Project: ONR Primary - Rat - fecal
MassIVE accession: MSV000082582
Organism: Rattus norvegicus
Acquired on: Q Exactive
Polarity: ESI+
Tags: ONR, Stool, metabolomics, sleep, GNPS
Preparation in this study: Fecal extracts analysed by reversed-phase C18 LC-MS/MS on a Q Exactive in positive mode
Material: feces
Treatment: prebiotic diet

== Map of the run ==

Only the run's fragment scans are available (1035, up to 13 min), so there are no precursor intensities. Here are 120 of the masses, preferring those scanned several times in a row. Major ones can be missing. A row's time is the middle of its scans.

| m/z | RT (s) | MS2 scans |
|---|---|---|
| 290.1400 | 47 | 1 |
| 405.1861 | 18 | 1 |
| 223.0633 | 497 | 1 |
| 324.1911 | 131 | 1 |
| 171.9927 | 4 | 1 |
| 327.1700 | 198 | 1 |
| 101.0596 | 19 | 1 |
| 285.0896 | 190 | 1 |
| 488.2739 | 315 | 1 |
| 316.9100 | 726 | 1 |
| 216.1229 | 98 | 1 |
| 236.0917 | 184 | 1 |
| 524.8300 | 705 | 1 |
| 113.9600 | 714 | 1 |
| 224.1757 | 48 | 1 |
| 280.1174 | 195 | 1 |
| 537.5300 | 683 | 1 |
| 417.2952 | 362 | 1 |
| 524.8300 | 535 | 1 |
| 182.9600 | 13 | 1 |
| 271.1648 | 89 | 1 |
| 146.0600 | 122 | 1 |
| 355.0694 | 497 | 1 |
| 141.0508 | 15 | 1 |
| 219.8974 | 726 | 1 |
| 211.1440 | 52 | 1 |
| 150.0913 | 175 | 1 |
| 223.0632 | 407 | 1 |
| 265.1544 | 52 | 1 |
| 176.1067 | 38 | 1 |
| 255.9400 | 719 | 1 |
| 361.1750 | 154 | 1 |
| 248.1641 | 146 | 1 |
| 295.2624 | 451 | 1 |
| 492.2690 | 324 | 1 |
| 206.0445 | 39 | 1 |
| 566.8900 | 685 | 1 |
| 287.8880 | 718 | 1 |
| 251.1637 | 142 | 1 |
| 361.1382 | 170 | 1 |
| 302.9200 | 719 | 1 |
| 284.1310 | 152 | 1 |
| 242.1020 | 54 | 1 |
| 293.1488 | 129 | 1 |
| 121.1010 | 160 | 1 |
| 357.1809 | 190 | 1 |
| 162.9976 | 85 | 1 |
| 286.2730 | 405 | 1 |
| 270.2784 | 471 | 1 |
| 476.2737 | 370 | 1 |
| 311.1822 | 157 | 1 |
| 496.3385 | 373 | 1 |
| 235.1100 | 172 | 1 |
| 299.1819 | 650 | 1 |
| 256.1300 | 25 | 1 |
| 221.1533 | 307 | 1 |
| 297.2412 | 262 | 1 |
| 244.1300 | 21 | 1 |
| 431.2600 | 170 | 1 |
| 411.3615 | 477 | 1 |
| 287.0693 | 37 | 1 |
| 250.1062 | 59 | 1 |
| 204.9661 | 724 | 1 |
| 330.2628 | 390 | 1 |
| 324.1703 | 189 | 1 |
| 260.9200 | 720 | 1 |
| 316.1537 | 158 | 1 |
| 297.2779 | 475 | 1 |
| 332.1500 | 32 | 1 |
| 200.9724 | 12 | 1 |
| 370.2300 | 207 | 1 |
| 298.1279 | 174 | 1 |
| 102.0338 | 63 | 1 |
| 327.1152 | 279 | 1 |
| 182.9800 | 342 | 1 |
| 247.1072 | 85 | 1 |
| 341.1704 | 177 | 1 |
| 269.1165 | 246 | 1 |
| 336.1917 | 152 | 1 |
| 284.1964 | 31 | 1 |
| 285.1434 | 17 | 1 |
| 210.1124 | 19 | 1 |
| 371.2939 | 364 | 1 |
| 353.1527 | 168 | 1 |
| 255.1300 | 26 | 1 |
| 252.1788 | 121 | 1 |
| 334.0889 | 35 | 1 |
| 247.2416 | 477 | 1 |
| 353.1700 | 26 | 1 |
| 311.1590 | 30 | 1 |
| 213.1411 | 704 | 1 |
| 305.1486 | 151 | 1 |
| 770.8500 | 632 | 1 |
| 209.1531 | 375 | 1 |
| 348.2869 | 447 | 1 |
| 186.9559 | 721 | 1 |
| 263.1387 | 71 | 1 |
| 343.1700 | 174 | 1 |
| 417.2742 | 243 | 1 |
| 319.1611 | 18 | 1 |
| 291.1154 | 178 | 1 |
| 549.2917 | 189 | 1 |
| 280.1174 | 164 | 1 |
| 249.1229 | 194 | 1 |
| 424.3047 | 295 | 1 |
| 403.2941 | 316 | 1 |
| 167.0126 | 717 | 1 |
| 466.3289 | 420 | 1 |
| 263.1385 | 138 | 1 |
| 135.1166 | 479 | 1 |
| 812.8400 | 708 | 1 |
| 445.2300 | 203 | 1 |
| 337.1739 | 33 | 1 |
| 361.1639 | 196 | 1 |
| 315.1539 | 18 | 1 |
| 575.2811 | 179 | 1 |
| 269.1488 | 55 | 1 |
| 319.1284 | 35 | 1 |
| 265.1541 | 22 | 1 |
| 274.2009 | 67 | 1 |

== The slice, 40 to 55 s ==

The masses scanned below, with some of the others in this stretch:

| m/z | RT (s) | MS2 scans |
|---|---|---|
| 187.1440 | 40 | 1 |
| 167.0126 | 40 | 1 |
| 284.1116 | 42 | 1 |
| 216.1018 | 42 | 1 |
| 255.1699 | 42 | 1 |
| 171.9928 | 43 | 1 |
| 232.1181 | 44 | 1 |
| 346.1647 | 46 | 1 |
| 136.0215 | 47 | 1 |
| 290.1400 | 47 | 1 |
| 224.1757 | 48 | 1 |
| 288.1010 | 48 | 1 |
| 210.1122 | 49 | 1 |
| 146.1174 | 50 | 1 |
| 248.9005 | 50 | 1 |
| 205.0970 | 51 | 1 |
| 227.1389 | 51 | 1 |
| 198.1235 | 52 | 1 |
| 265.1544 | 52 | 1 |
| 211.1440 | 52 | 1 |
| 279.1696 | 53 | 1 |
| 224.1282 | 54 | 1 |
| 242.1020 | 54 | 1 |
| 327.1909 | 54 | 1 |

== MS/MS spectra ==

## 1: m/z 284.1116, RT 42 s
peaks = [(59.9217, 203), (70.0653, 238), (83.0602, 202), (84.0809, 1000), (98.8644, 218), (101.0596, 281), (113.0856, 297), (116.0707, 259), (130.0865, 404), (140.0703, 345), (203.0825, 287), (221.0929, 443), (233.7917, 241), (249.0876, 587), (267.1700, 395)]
Low-mass fragments fit 130.0865 C6H12NO2+, 116.0707 C5H10NO2+, 84.0809 C5H10N+, 83.0602 C4H7N2+, 70.0653 C4H8N+. Often a marker: 84.0809 (lysine or pipecolate immonium), 70.0653 (proline immonium); isomers are possible.

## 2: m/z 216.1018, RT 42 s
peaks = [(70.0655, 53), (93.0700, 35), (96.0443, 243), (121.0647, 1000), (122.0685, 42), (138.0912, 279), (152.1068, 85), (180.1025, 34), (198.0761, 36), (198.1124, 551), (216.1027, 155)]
Tentative composition C13H14NO2+. Confidence 0.88.
Peaks:
- 216.1027 = C13H14NO2+ (precursor)
- 121.0647 = C8H9O+ loss of C5H5NO
- 96.0443 = C5H6NO+
- 70.0655 = C4H8N+

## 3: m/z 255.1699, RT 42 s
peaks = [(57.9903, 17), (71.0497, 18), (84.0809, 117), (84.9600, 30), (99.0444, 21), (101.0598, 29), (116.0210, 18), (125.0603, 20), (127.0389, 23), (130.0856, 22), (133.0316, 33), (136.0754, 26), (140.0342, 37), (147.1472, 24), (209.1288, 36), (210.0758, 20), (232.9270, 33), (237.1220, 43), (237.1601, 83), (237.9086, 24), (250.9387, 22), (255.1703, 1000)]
Tentative composition C13H23N2O3+. Confidence 0.55.
Peaks:
- 255.1703 = C13H23N2O3+ (precursor)
- 237.1601 = C13H21N2O2+ loss of H2O
- 209.1288 = C11H17N2O2+ loss of C2H6O
- 140.0342 = C6H6NO3+
- 136.0754 = C8H10NO+
- 130.0856 = C6H12NO2+
- 127.0389 = C6H7O3+
- 125.0603 = C7H9O2+
- 101.0598 = C5H9O2+
- 99.0444 = C5H7O2+
- 84.0809 = C5H10N+
- 71.0497 = C4H7O+

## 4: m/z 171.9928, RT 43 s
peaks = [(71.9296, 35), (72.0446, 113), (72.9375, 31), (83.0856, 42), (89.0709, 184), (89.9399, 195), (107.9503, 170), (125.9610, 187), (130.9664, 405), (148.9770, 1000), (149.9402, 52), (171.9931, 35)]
Reads as inorganic or metal-containing ion. Confidence 0.80.

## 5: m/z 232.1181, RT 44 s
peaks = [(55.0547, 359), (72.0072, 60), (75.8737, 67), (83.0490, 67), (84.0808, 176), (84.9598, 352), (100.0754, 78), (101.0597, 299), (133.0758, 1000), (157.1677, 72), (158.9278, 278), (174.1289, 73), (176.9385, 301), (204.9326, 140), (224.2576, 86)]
Low-mass fragments fit 133.0758 C8H9N2+, 101.0597 C5H9O2+, 84.0808 C5H10N+, 72.0072 C2H2NO2+, 55.0547 C4H7+. Often a marker: 84.0808 (lysine or pipecolate immonium); isomers are possible.

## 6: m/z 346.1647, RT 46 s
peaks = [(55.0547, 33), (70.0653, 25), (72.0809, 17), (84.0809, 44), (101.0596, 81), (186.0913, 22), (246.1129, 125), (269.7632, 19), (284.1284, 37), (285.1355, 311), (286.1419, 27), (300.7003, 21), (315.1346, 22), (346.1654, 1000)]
Tentative composition C19H24NO5+. A better scan would help confirm this. Confidence 0.69.
Possible structures for C19H23NO5 [M+H]+ (probability):
- COc1cccc(OC)c1OCCNCC1COc2ccccc2O1 0.30
- none of these 0.70
Peaks:
- 346.1654 = C19H24NO5+ (precursor)
- 285.1355 = C17H19NO3+•
- 284.1284 = C17H18NO3+ loss of C2H6O2
- 246.1129 = C14H16NO3+
- 186.0913 = C12H12NO+
- 101.0596 = C5H9O2+
- 84.0809 = C5H10N+
- 72.0809 = C4H10N+
- 70.0653 = C4H8N+
- 55.0547 = C4H7+

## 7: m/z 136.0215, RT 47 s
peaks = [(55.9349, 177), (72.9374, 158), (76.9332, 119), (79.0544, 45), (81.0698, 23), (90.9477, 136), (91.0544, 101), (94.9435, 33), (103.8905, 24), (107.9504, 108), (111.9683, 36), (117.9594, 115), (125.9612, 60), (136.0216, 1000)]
Reads as inorganic or metal-containing ion. Confidence 0.80.

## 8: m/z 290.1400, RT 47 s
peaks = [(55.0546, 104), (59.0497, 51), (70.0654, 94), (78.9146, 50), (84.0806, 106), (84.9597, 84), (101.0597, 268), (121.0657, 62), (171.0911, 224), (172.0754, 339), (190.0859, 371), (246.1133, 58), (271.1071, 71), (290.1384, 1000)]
Tentative composition C16H20NO4+. A better scan would help confirm this. Confidence 0.67.
Peaks:
- 290.1384 = C16H20NO4+ (precursor)
- 246.1133 = C14H16NO3+ loss of C2H4O
- 190.0859 = C11H12NO2+
- 172.0754 = C11H10NO+
- 121.0657 = C8H9O+
- 101.0597 = C5H9O2+
- 84.0806 = C5H10N+
- 70.0654 = C4H8N+
- 59.0497 = C3H7O+
- 55.0546 = C4H7+

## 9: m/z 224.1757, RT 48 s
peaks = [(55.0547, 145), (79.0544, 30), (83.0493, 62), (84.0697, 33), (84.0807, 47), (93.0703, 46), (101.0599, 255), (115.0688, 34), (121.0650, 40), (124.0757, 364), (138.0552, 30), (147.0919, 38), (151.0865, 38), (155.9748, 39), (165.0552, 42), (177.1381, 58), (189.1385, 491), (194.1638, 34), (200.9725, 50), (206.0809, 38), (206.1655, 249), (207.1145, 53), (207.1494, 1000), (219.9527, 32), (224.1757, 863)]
Tentative composition C12H22N3O+. Confidence 0.81.
Peaks:
- 224.1757 = C12H22N3O+ (precursor)
- 207.1494 = C12H19N2O+ loss of NH3
- 206.1655 = C12H20N3+ loss of H2O
- 189.1385 = C12H17N2+ loss of H2O + NH3
- 177.1381 = C11H17N2+ loss of CH5NO
- 124.0757 = C7H10NO+
- 93.0703 = C7H9+
- 84.0807 = C5H10N+
- 83.0493 = C5H7O+
- 55.0547 = C4H7+

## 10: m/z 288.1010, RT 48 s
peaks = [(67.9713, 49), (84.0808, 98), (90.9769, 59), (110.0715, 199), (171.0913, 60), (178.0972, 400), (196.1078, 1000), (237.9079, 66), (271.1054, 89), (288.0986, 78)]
Candidate ion formulas, none certain: C11H18N3O4S+ 0.48. Low-mass fragments fit 171.0913 C11H11N2+, 84.0808 C5H10N+.

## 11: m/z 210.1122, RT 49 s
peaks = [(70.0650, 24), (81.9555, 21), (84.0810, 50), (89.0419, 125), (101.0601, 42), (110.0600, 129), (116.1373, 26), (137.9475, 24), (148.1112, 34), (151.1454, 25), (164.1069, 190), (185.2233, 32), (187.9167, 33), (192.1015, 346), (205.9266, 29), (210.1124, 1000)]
Likely formula C11H15NO3 ([M+H]+, ion C11H16NO3+). Confidence 0.90.
Peaks:
- 210.1124 = C11H16NO3+ (precursor)
- 192.1015 = C11H14NO2+ loss of H2O
- 164.1069 = C10H14NO+ loss of CH2O2
- 148.1112 = C10H14N+ loss of CH2O3
- 110.0600 = C6H8NO+
- 101.0601 = C5H9O2+
- 84.0810 = C5H10N+
- 70.0650 = C4H8N+

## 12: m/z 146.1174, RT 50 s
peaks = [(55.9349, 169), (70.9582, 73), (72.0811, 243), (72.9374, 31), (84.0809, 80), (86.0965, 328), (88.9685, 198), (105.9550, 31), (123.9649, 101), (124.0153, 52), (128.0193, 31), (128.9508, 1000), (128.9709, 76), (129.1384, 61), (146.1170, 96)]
Ion formula C7H16NO2+; adduct and structure open. Much of the strong signal is not assigned to this ion.

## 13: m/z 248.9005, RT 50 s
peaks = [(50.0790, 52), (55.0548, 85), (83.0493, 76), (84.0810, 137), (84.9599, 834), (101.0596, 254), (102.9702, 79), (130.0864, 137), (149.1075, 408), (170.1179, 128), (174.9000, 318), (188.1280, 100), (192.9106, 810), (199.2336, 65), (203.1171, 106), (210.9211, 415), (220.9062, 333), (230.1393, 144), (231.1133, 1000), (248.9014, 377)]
Losses from the precursor: CO to 220.9062, C2H2O3 to 174.9000.

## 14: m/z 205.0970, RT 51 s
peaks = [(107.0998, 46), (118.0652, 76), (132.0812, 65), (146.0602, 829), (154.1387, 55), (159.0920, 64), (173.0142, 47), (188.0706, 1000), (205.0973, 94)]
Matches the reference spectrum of Tryptophan. Formula C11H12N2O2, ion [M+H]+, structure NC(Cc1c[nH]c2ccccc12)C(=O)O. Could also be O=C(O)CNCc1c[nH]c2ccccc12. (Organoheterocyclic compounds > Indoles and derivatives).
Peaks:
- 205.0973 = C11H13N2O2+ (precursor)
- 188.0706 = C11H10NO2+ loss of NH3
- 159.0920 = C10H11N2+ loss of CH2O2
- 146.0602 = C9H8NO+ loss of C2H5NO
- 132.0812 = C9H10N+ loss of C2H3NO2
- 118.0652 = C8H8N+ loss of C3H5NO2

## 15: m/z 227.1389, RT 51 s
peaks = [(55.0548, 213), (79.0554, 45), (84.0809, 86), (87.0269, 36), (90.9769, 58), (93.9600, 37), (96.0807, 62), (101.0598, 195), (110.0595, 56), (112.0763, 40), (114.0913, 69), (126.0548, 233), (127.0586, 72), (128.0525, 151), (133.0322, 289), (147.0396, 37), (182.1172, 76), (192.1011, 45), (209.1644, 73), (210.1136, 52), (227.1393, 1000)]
Elutes with scan 11, and together they fit one molecule, C11H15NO3, as [M+H]+ there and [M+NH4]+ here. The ion is then C11H19N2O3+.
Peaks:
- 227.1393 = C11H19N2O3+ (precursor)
- 210.1136 = C11H16NO3+ loss of NH3
- 192.1011 = C11H14NO2+ loss of H2O + NH3
- 182.1172 = C10H16NO2+ loss of CH3NO
- 126.0548 = C6H8NO2+
- 114.0913 = C6H12NO+
- 112.0763 = C6H10NO+
- 110.0595 = C6H8NO+
- 101.0598 = C5H9O2+
- 96.0807 = C6H10N+
- 84.0809 = C5H10N+
- 55.0548 = C4H7+

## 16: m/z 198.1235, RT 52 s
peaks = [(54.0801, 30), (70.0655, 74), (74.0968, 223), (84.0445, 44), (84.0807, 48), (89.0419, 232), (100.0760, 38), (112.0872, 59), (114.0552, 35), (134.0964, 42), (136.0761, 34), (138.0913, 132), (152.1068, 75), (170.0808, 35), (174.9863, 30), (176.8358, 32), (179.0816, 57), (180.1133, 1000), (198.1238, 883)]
Ion formula C9H16N3O2+; adduct and structure open. Confidence 0.99.
Possible structures for C9H15N3O2 [M+H]+ (probability):
- O=C(O)CCCNCCc1cnc[nH]1 (in silico) 0.13
- CC(CC(=O)O)NCCc1c[nH]cn1 0.03
- none of these 0.84
Peaks:
- 198.1238 = C9H16N3O2+ (precursor)
- 180.1133 = C9H14N3O+ loss of H2O
- 138.0913 = C8H12NO+ loss of CH4N2O
- 112.0872 = C5H10N3+ loss of C4H6O2
- 84.0807 = C5H10N+
- 84.0445 = C4H6NO+
- 74.0968 = C4H12N+
- 70.0655 = C4H8N+

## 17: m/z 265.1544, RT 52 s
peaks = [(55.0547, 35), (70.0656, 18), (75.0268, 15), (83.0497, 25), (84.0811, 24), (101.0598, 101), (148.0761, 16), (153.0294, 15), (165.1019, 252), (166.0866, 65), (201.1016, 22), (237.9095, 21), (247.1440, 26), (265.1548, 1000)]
Ion formula C14H21N2O3+; adduct and structure open. Confidence 0.99.
Peaks:
- 265.1548 = C14H21N2O3+ (precursor)
- 247.1440 = C14H19N2O2+ loss of H2O
- 201.1016 = C12H13N2O+
- 166.0866 = C9H12NO2+ loss of C5H9NO
- 165.1019 = C9H13N2O+
- 153.0294 = C6H5N2O3+
- 148.0761 = C9H10NO+
- 101.0598 = C5H9O2+
- 84.0811 = C5H10N+
- 83.0497 = C5H7O+
- 70.0656 = C4H8N+
- 55.0547 = C4H7+

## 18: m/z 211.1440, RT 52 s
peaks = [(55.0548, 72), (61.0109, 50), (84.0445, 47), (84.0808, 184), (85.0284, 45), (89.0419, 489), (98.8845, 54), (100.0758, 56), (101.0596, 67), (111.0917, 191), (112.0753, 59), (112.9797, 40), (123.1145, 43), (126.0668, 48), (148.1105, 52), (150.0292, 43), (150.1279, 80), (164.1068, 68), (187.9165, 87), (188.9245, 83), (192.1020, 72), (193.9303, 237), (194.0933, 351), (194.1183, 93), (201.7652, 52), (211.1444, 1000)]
Tentative composition C11H19N2O2+.

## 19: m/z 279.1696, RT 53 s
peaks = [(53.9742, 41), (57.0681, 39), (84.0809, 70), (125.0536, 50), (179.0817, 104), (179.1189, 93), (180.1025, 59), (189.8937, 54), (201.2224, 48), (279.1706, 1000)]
Tentative composition C15H23N2O3+. Confidence 0.71.
Possible structures for C15H22N2O3 [M+H]+ (probability):
- tert-butyl 4-(4-hydroxyphenyl)piperazine-1-carboxylate, CC(C)(C)OC(=O)N1CCN(c2ccc(O)cc2)CC1 0.17
- tert-butyl 4-(3-hydroxyphenyl)piperazine-1-carboxylate, CC(C)(C)OC(=O)N1CCN(c2cccc(O)c2)CC1 0.04
- none of these 0.79
Peaks:
- 279.1706 = C15H23N2O3+ (precursor)
- 180.1025 = C10H14NO2+ loss of C5H9NO
- 179.1189 = C10H15N2O+
- 179.0817 = C9H11N2O2+
- 84.0809 = C5H10N+

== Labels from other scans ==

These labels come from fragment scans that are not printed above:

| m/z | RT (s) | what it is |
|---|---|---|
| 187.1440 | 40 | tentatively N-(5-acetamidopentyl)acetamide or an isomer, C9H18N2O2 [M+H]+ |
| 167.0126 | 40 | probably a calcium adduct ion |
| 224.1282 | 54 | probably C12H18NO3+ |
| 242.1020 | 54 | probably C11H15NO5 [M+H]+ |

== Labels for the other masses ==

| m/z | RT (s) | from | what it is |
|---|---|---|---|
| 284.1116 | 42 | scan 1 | unknown |
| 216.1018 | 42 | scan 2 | tentatively C13H14NO2+ |
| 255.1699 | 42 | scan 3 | tentatively C13H23N2O3+ |
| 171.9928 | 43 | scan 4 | probably an inorganic or metal-containing ion |
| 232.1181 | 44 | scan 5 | unknown |
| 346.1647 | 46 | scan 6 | tentatively C19H24NO5+ |
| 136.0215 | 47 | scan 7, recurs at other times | probably an inorganic or metal-containing ion (perhaps background, or a peak's tail) |
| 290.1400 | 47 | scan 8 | tentatively C16H20NO4+ |
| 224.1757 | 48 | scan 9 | tentatively C12H22N3O+ |
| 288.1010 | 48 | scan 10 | unknown |
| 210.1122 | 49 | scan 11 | probably C11H15NO3 [M+H]+ |
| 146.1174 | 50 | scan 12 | probably C7H16NO2+ (the spectrum may be mixed) |
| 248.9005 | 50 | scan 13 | unknown |
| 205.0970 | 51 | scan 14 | putatively Tryptophan or an isomer, C11H12N2O2 [M+H]+ |
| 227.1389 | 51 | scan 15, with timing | probably [M+NH4]+ of the molecule that gives 210.1122 (C11H15NO3) |
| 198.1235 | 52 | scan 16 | C9H16N3O2+ |
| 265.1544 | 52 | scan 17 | C14H21N2O3+ |
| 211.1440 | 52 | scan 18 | tentatively C11H19N2O2+ |
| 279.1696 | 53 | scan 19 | tentatively C15H23N2O3+ |
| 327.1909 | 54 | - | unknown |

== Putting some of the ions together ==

- At 49 s, 2 masses probably come from one molecule, C11H15NO3: 210.1122 [M+H]+ and 227.1389 [M+NH4]+.